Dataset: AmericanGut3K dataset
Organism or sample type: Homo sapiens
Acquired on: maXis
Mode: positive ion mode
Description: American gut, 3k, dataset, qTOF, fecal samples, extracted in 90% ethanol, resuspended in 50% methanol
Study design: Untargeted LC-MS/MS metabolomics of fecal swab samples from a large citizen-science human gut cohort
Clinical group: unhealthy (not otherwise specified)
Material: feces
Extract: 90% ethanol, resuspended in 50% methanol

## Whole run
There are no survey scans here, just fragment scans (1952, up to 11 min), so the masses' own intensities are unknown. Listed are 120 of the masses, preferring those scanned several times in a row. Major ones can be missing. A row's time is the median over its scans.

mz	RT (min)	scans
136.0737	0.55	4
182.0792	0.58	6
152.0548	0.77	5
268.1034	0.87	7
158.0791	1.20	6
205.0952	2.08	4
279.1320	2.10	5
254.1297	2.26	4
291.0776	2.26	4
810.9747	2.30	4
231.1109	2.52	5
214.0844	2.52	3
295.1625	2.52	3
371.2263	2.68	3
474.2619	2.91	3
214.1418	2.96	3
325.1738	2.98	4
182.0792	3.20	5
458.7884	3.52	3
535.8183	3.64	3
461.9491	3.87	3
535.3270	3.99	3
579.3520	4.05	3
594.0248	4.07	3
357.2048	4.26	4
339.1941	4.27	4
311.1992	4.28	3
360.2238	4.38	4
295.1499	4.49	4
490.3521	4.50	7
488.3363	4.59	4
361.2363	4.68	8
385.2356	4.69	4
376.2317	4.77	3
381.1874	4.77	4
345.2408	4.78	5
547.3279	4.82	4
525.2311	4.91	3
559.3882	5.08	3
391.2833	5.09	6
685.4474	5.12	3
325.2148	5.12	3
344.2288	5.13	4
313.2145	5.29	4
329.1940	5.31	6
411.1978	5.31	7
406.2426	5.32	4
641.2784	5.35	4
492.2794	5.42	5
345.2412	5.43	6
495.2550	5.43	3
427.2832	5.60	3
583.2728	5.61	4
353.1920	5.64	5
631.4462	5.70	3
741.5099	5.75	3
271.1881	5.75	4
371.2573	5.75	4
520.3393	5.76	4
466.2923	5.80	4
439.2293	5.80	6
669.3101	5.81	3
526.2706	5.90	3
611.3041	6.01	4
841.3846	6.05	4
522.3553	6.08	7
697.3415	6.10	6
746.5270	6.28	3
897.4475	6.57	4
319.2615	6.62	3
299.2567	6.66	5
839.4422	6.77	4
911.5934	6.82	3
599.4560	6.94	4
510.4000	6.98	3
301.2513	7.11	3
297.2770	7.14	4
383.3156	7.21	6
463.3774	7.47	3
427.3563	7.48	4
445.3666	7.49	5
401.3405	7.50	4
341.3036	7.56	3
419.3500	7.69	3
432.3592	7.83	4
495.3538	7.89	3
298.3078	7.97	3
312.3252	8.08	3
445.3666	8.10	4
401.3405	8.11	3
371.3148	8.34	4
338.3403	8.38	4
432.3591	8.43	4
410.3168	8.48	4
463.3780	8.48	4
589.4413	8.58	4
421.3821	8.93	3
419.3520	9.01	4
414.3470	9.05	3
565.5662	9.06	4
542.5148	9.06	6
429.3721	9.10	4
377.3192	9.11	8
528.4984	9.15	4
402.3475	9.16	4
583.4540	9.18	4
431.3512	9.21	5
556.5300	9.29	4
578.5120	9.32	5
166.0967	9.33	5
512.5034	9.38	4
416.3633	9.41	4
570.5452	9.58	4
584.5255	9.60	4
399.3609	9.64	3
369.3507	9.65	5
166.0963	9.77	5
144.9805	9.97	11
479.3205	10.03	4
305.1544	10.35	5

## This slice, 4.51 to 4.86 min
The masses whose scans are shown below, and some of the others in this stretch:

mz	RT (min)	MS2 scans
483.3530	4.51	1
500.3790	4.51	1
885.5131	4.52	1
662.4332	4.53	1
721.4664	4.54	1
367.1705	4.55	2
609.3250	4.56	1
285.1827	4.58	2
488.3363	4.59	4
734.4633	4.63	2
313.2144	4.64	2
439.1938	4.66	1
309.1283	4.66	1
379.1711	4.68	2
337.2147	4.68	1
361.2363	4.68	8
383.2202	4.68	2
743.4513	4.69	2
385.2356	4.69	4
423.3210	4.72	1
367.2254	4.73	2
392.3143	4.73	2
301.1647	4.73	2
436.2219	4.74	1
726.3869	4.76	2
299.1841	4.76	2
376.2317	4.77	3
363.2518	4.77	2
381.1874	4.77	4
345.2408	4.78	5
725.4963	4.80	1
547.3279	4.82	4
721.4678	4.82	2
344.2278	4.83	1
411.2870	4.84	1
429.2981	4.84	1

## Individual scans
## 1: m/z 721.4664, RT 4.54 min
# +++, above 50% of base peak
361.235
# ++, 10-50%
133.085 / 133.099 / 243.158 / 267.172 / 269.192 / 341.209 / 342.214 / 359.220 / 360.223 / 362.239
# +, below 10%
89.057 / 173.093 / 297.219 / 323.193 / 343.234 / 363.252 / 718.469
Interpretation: Ion C44H65O8+, likely [2M+H]+ of C22H32O4; structure open. Another ion of the same compound would help confirm this. Confidence 0.77.
Annotated peaks:
133.099 C10H13+
173.093 C12H13O+
243.158 C13H23O4+
267.172 C19H23O+
297.219 C21H29O+
341.209 C22H29O3+
359.220 C22H31O4+
361.235 C22H33O4+
363.252 C22H35O4+

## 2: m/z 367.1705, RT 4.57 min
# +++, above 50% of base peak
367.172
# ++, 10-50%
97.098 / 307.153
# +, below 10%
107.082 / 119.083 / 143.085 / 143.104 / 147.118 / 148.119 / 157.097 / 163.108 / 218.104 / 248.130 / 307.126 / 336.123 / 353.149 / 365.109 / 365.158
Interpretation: Tentative composition C17H28NaO7+. This scan alone may not settle the call.

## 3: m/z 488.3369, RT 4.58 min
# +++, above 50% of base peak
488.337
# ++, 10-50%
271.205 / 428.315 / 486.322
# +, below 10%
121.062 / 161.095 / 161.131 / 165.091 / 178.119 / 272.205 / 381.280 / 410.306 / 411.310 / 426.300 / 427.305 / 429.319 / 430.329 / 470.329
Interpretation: Ion C29H46NO5+, likely [M+H]+ of C29H45NO5; structure open. Confidence 0.84. Likely class: Steroids and steroid derivatives.
Annotated peaks:
121.062 C8H9O+
161.095 C11H13O+
161.131 C12H17+
165.091 C10H13O2+
271.205 C19H27O+
410.306 C27H40NO2+ loss of C2H6O3
426.300 C27H40NO3+ loss of C2H6O2
428.315 C27H42NO3+ loss of C2H4O2
430.329 C27H44NO3+ loss of C2H2O2
488.337 C29H46NO5+ precursor

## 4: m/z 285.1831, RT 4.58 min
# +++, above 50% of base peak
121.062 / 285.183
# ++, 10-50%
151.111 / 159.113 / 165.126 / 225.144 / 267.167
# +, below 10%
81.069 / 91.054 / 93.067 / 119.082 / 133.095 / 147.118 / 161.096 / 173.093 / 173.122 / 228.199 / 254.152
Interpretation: [M+H]+ of C19H24O2; best candidate, uncertain: Androsta-1,4-Dien-3,17-Dione, CC12C=CC(=O)C=C1CCC1C2CCC2(C)C(=O)CCC12. Confidence 0.56. Likely class: Steroids and steroid derivatives.
Ranked candidates:
Androsta-1,4-Dien-3,17-Dione, CC12C=CC(=O)C=C1CCC1C2CCC2(C)C(=O)CCC12 as [M+H]+ 0.56
CC12CCC3C(CCC4=CC(=O)C=CC43C)C1CC(=O)C2 as [M+H]+ 0.14
CC12C=CC(=O)C=C1CCC1C2CCC2(C)C(O)CCC12O as [M+H-H2O]+ 0.11
not listed 0.19
Annotated peaks:
81.069 C6H9+
91.054 C7H7+
93.067 C7H9+
121.062 C8H9O+
151.111 C10H15O+
161.096 C11H13O+
165.126 C11H17O+
173.093 C12H13O+

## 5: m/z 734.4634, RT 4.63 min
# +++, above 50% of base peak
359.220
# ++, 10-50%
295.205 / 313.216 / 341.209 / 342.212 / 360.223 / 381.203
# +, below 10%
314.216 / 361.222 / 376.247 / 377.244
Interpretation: Ranked ion formulas (unconfirmed): C37H68NO13+, score 0.21. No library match.

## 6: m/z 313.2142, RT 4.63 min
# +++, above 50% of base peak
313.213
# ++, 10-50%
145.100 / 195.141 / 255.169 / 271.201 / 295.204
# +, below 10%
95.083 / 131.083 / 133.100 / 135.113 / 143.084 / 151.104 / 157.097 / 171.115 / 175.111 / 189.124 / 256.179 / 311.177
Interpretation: The ion is C21H29O2+. Confidence 0.99. Likely class: Steroids and steroid derivatives.
Annotated peaks:
131.083 C10H11+
133.100 C10H13+
143.084 C11H11+
145.100 C11H13+
171.115 C13H15+
175.111 C12H15O+
189.124 C13H17O+
255.169 C18H23O+ loss of C3H6O
271.201 C19H27O+ loss of C2H2O
295.204 C21H27O+ loss of H2O
313.213 C21H29O2+ precursor

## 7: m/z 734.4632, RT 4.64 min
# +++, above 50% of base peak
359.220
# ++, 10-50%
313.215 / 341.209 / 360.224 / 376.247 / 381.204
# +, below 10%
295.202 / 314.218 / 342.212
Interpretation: Ranked ion formulas (unconfirmed): C37H68NO13+, score 0.15. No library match.

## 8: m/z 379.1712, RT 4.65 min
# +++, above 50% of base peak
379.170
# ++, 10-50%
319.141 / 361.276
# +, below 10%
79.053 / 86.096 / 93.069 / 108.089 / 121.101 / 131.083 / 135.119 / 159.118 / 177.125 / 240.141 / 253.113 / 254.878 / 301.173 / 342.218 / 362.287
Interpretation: Low-mass fragments fit 121.101 C9H13+, 93.069 C7H9+, 86.096 C5H12N+. No formula scored well. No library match.

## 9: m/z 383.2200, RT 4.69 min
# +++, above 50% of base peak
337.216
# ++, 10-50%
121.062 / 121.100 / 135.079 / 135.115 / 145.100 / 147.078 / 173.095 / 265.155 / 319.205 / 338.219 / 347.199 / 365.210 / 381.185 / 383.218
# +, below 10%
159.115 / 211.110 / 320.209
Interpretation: The ion is C24H31O4+. Confidence 0.98. Likely class: Steroids and steroid derivatives.
Ranked candidates:
CC(C=CC(=O)O)C1CCC2C3C(O)CC4=CC(=O)C=CC4(C)C3CC(O)C12C as [M+H-H2O]+ 0.10
CC(C=CC(=O)O)C1CCC2C3CCC4=CC(=O)C=CC4(C)C3CC(=O)C12C as [M+H]+ (in silico) 0.09
not listed 0.81
Annotated peaks:
121.062 C8H9O+
121.100 C9H13+
135.079 C9H11O+
135.115 C10H15+
145.100 C11H13+
147.078 C10H11O+
159.115 C12H15+
173.095 C12H13O+
211.110 C15H15O+
265.155 C19H21O+
319.205 C23H27O+ loss of CH2O2 + H2O
337.216 C23H29O2+ loss of CH2O2
347.199 C24H27O2+ loss of 2 H2O
365.210 C24H29O3+ loss of H2O
383.218 C24H31O4+ precursor

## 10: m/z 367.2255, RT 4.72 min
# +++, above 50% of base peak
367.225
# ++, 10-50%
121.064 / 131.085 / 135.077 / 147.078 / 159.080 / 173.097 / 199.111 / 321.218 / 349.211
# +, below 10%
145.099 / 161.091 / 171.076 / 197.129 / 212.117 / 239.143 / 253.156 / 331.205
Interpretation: Tentative composition C24H31O3+. Confidence 0.86.
Annotated peaks:
121.064 C8H9O+
131.085 C10H11+
145.099 C11H13+
147.078 C10H11O+
159.080 C11H11O+
173.097 C12H13O+
197.129 C15H17+
199.111 C14H15O+
239.143 C17H19O+
253.156 C18H21O+
321.218 C23H29O+ loss of CH2O2
331.205 C24H27O+ loss of 2 H2O
349.211 C24H29O2+ loss of H2O
367.225 C24H31O3+ precursor

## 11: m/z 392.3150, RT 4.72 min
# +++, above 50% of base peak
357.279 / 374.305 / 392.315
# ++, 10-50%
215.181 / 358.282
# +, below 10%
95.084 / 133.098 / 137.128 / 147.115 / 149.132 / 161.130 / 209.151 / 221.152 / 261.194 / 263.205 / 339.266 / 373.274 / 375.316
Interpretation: The ion is C24H42NO3+. Confidence 0.99. Likely class: Steroids and steroid derivatives.
Ranked candidates for C24H41NO3 [M+H]+:
CC(CCC(=O)O)C1CCC2C3C(O)CC4CC(N)CCC4(C)C3CCC12C 0.07
CC(CCC(=O)O)C1CCC2C3CCC4CC(N)CCC4(C)C3CC(O)C12C 0.06
not listed 0.87
Annotated peaks:
95.084 C7H11+
133.098 C10H13+
147.115 C11H15+
149.132 C11H17+
161.130 C12H17+
209.151 C13H21O2+
221.152 C14H21O2+
339.266 C24H35O+ loss of 2 H2O + NH3
357.279 C24H37O2+ loss of H2O + NH3
374.305 C24H40NO2+ loss of H2O
392.315 C24H42NO3+ precursor

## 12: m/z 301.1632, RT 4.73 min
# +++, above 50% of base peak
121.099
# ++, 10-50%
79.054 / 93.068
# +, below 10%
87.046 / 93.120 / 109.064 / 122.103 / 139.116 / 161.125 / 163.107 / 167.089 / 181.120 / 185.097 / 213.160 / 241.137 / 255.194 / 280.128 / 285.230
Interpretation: The ion is C15H25O6+. Confidence 0.93.
Annotated peaks:
79.054 C6H7+
93.068 C7H9+
109.064 C7H9O+
121.099 C9H13+
167.089 C6H15O5+
181.120 C11H17O2+

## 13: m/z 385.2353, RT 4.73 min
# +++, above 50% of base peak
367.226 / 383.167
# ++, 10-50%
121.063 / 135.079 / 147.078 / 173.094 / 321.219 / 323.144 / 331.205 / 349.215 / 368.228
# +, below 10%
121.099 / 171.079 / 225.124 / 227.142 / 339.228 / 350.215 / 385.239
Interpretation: Ion C24H33O4+, likely [M+H]+ of C24H32O4; structure open. Confidence 0.94.
Ranked candidates for C24H32O4 [M+H]+:
CC(CCC(=O)O)C1CCC2C3CCC4=CC(=O)C=CC4(C)C3CC(=O)C12C 0.29
CC12C=CC(=O)C=C1CCC1C2CCC2(C)C1C1CCC1C2(O)CCC(=O)O 0.07
not listed 0.64
Annotated peaks:
121.063 C8H9O+
121.099 C9H13+
135.079 C9H11O+
147.078 C10H11O+
171.079 C12H11O+
173.094 C12H13O+
225.124 C16H17O+
227.142 C16H19O+
321.219 C23H29O+ loss of CH2O2 + H2O
331.205 C24H27O+ loss of 3 H2O
339.228 C23H31O2+ loss of CH2O2
349.215 C24H29O2+ loss of 2 H2O
367.226 C24H31O3+ loss of H2O
385.239 C24H33O4+ precursor

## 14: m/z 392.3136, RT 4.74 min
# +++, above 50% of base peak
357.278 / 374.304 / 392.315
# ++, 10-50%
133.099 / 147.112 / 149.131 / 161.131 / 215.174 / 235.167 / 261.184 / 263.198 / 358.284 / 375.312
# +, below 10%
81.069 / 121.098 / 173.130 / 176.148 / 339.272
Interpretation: Ion C24H42NO3+, likely [M+H]+ of C24H41NO3; structure open. Confidence 0.93. Likely class: Steroids and steroid derivatives.
Ranked candidates for C24H41NO3 [M+H]+:
CC(CCC(=O)O)C1CCC2C3CCC4CC(N)CCC4(C)C3CC(O)C12C 0.06
CC(CCC(=O)O)C1CCC2C3C(O)CC4CC(N)CCC4(C)C3CCC12C 0.05
not listed 0.89
Annotated peaks:
81.069 C6H9+
133.099 C10H13+
149.131 C11H17+
161.131 C12H17+
173.130 C13H17+
235.167 C15H23O2+
261.184 C17H25O2+
263.198 C17H27O2+
357.278 C24H37O2+ loss of H2O + NH3
374.304 C24H40NO2+ loss of H2O
392.315 C24H42NO3+ precursor

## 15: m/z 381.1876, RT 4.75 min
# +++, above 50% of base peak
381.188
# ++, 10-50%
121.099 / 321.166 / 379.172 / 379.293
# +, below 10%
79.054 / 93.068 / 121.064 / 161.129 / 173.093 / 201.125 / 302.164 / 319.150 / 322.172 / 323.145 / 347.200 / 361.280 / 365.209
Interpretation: Tentative composition C18H30NaO7+. This scan alone may not settle the call. Confidence 0.76.
Annotated peaks:
79.054 C6H7+
121.064 C8H9O+
321.166 C16H26NaO5+ loss of C2H4O2
381.188 C18H30NaO7+ precursor

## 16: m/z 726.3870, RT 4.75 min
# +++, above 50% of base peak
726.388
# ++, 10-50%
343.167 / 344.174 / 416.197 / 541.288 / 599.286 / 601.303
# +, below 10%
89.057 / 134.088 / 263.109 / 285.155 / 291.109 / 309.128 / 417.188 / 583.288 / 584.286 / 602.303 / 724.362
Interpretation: Low-mass fragments fit 89.057 C4H9O2+. No formula scored well. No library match.

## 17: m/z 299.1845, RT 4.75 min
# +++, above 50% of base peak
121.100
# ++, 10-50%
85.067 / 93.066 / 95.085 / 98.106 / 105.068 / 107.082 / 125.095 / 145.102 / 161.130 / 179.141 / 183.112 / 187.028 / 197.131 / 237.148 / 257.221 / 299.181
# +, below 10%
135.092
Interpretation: [M+H]+ of C16H26O5; best candidate, uncertain: Artemether, COC1OC2OC3(C)CCC4C(C)CCC(C1C)C24OO3. Confidence 0.55.
Ranked candidates for C16H26O5 [M+H]+:
Artemether, COC1OC2OC3(C)CCC4C(C)CCC(C1C)C24OO3 0.55
COC1OC(OC(C)=O)C23OCCC2C(C)CCC3C1C 0.06
not listed 0.39
Annotated peaks:
95.085 C7H11+
105.068 C8H9+
121.100 C9H13+
125.095 C8H13O+
145.102 C11H13+
161.130 C12H17+
179.141 C12H19O+
197.131 C15H17+
237.148 C14H21O3+ loss of C2H6O2
299.181 C16H27O5+ precursor

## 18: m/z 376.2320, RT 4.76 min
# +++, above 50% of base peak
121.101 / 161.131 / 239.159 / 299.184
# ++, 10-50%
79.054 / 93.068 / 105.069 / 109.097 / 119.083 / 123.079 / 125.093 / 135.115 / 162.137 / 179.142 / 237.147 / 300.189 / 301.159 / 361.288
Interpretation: Ion C18H34NO7+, likely [M+NH4]+ of C18H30O7; structure open. Confidence 0.96.
Annotated peaks:
79.054 C6H7+
93.068 C7H9+
105.069 C8H9+
119.083 C9H11+
121.101 C9H13+
123.079 C8H11O+
135.115 C10H15+
161.131 C12H17+
179.142 C12H19O+
299.184 C16H27O5+ loss of C2H7NO2
301.159 C15H25O6+ loss of C3H9NO

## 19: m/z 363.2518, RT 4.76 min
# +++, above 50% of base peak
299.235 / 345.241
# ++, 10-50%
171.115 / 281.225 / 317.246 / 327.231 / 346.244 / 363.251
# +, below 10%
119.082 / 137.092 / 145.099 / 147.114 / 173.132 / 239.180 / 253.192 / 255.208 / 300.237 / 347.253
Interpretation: Level 3: related to the [M+H]+ ion of a known compound, C=CC1(C)CC(O)C2(CCC3C(C)(C(=O)O)CCCC3(C)C2=O)C1, with +C2H4 (+28.0313 Da). 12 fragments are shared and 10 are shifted. Ion C22H35O4+, neutral C22H34O4. The scaffold is a hypothesis.
Annotated peaks:
145.099 C11H13+
171.115 C13H15+
173.132 C13H17+
253.192 C19H25+
255.208 C19H27+
281.225 C21H29+
299.235 C21H31O+ loss of CH2O2 + H2O
317.246 C21H33O2+ loss of CH2O2
327.231 C22H31O2+ loss of 2 H2O
345.241 C22H33O3+ loss of H2O
363.251 C22H35O4+ precursor

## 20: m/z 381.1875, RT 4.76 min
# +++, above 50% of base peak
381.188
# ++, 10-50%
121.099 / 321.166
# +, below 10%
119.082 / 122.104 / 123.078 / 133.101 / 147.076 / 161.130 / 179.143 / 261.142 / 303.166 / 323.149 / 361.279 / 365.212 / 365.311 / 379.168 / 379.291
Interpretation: Elutes with scan 18, and together they fit one molecule, C18H30O7, as [M+NH4]+ there and [M+Na]+ here. That would make the ion C18H30NaO7+.
Annotated peaks:
133.101 C10H13+
147.076 C8H12NaO+
179.143 C12H19O+
261.142 C14H22NaO3+
381.188 C18H30NaO7+ precursor

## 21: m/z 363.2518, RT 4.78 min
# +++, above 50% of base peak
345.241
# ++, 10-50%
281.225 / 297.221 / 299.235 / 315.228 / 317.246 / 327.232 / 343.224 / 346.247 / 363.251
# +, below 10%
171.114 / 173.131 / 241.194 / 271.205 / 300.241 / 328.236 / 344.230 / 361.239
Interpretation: The ion is C22H35O4+. Confidence 0.99.
Annotated peaks:
171.114 C13H15+
173.131 C13H17+
241.194 C18H25+
271.205 C19H27O+ loss of C3H8O3
281.225 C21H29+
297.221 C21H29O+
299.235 C21H31O+ loss of CH2O2 + H2O
315.228 C21H31O2+ loss of CH4O2
317.246 C21H33O2+ loss of CH2O2
327.232 C22H31O2+ loss of 2 H2O
345.241 C22H33O3+ loss of H2O
363.251 C22H35O4+ precursor

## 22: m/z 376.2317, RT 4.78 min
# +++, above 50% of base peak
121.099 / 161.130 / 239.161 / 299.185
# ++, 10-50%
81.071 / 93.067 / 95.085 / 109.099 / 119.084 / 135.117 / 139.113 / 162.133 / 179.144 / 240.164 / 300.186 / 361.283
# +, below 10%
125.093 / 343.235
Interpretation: Ion C18H34NO7+, likely [M+NH4]+ of C18H30O7; structure open. Confidence 0.94.
Annotated peaks:
81.071 C6H9+
95.085 C7H11+
109.099 C8H13+
119.084 C9H11+
121.099 C9H13+
135.117 C10H15+
161.130 C12H17+
239.161 C14H23O3+
299.185 C16H27O5+ loss of C2H7NO2

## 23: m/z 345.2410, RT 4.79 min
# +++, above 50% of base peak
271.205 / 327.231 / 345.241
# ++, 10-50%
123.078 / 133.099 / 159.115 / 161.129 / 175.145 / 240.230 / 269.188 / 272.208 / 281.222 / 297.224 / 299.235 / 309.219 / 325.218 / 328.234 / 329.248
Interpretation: Comes out with scan 19, and together they fit one molecule, C22H34O4, as [M+H]+ there and [M+H-H2O]+ here. That would make the ion C22H33O3+.
Annotated peaks:
123.078 C8H11O+
133.099 C10H13+
159.115 C12H15+
175.145 C13H19+
269.188 C19H25O+ loss of C3H8O2
271.205 C19H27O+ loss of C3H6O2
281.222 C21H29+ loss of CH2O2 + H2O
299.235 C21H31O+ loss of CH2O2
309.219 C22H29O+ loss of 2 H2O
327.231 C22H31O2+ loss of H2O
345.241 C22H33O3+ precursor

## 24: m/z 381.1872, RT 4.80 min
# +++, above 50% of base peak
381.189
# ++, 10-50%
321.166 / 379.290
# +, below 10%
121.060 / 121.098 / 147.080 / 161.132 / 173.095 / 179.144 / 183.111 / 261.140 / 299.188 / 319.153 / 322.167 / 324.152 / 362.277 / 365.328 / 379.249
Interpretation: Comes out with scan 18, and the two masses fit one molecule, C18H30O7, as [M+NH4]+ there and [M+Na]+ here. Going by this scan only: Precursor loses C2H4O2 to 321.166. No formula scored well. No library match.

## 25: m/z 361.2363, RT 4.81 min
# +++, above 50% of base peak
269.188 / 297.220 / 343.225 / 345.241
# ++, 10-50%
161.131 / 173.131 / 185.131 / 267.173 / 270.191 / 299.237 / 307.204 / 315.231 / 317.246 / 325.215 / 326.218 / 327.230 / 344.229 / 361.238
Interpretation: The ion is C22H33O4+. Confidence 0.99.
Annotated peaks:
161.131 C12H17+
173.131 C13H17+
185.131 C14H17+
267.173 C19H23O+
269.188 C19H25O+ loss of C3H8O3
297.220 C21H29O+ loss of CH2O2 + H2O
299.237 C21H31O+ loss of CH2O3
307.204 C22H27O+ loss of 3 H2O
315.231 C21H31O2+ loss of CH2O2
317.246 C21H33O2+ loss of CO2
325.215 C22H29O2+ loss of 2 H2O
343.225 C22H31O3+ loss of H2O
361.238 C22H33O4+ precursor

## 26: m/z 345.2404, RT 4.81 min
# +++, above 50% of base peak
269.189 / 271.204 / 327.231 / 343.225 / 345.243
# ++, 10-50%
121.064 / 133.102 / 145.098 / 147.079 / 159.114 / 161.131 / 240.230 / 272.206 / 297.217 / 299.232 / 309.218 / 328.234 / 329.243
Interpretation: Appears at about the same time as scan 19, and together they fit one molecule, C22H34O4, as [M+H]+ there and [M+H-H2O]+ here. So this ion is probably C22H33O3+.
Ranked candidates for C22H32O3 [M+H]+:
CC(C(O)O)C1CCC2C3CCC4=CC(=O)C=CC4(C)C3CCC12C 0.06
CC(C=O)C1CCC2C3C(O)C=C4CC(=O)CCC4(C)C3CCC12C 0.05
CC(C=O)C1CCC2C3CC(O)C4=CC(=O)CCC4(C)C3CCC12C 0.04
not listed 0.85
Annotated peaks:
121.064 C8H9O+
133.102 C10H13+
145.098 C11H13+
147.079 C10H11O+
159.114 C12H15+
161.131 C12H17+
269.189 C19H25O+ loss of C3H8O2
271.204 C19H27O+ loss of C3H6O2
297.217 C21H29O+ loss of CH4O2
299.232 C21H31O+ loss of CH2O2
309.218 C22H29O+ loss of 2 H2O
327.231 C22H31O2+ loss of H2O
345.243 C22H33O3+ precursor

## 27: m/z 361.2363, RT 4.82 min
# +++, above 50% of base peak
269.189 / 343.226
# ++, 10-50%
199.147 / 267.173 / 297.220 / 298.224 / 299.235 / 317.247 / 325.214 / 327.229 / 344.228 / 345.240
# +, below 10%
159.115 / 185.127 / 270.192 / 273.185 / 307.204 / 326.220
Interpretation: The ion is C22H33O4+. Confidence 1.00. Likely class: Steroids and steroid derivatives.
Annotated peaks:
159.115 C12H15+
199.147 C15H19+
267.173 C19H23O+
269.189 C19H25O+ loss of C3H8O3
273.185 C18H25O2+ loss of C4H8O2
297.220 C21H29O+ loss of CH2O2 + H2O
299.235 C21H31O+ loss of CH2O3
307.204 C22H27O+ loss of 3 H2O
317.247 C21H33O2+ loss of CO2
325.214 C22H29O2+ loss of 2 H2O
343.226 C22H31O3+ loss of H2O

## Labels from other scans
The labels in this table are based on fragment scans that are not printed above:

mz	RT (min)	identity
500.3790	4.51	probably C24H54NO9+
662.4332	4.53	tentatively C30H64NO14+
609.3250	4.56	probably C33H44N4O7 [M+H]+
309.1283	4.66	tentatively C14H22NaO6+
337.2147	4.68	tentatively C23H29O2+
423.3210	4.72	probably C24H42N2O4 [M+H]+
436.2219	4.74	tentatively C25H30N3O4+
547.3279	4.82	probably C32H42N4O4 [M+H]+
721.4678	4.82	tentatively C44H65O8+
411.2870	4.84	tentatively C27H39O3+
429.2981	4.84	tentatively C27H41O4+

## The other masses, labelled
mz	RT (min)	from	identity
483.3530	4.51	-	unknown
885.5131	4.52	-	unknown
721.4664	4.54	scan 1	probably C22H32O4 [2M+H]+
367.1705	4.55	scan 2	tentatively C17H28NaO7+
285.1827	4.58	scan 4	tentatively Androsta-1,4-Dien-3,17-Dione, C19H24O2 [M+H]+
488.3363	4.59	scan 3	probably C29H45NO5 [M+H]+
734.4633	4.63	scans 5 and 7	unknown
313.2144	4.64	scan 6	C21H29O2+
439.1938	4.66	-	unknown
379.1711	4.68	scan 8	unknown
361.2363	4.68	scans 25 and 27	C22H33O4+
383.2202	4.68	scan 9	C24H31O4+
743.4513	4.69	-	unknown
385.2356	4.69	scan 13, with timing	probably C24H32O4 [M+H]+, though it may just be [M+Na]+ of the molecule that gives 363.2518 (C22H34O4)
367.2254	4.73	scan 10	tentatively C24H31O3+
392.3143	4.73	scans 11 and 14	probably C24H41NO3 [M+H]+
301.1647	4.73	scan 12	C15H25O6+
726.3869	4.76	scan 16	unknown
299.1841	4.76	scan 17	tentatively Artemether, C16H26O5 [M+H]+
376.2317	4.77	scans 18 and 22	probably C18H30O7 [M+NH4]+
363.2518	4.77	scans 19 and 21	probably C22H34O4 [M+H]+
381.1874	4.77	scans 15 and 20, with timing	probably [M+Na]+ of the molecule that gives 376.2317 (C18H30O7)
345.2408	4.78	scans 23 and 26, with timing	probably [M+H-H2O]+ of the molecule that gives 363.2518 (C22H34O4)
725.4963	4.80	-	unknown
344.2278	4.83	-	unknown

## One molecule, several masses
- At 4.77 min, 2 masses probably come from one molecule, C18H30O7: 376.2317 [M+NH4]+ and 381.1874 [M+Na]+.
- At 4.77 min, 2 masses probably come from one molecule, C22H34O4: 363.2518 [M+H]+ and 345.2408 [M+H-H2O]+.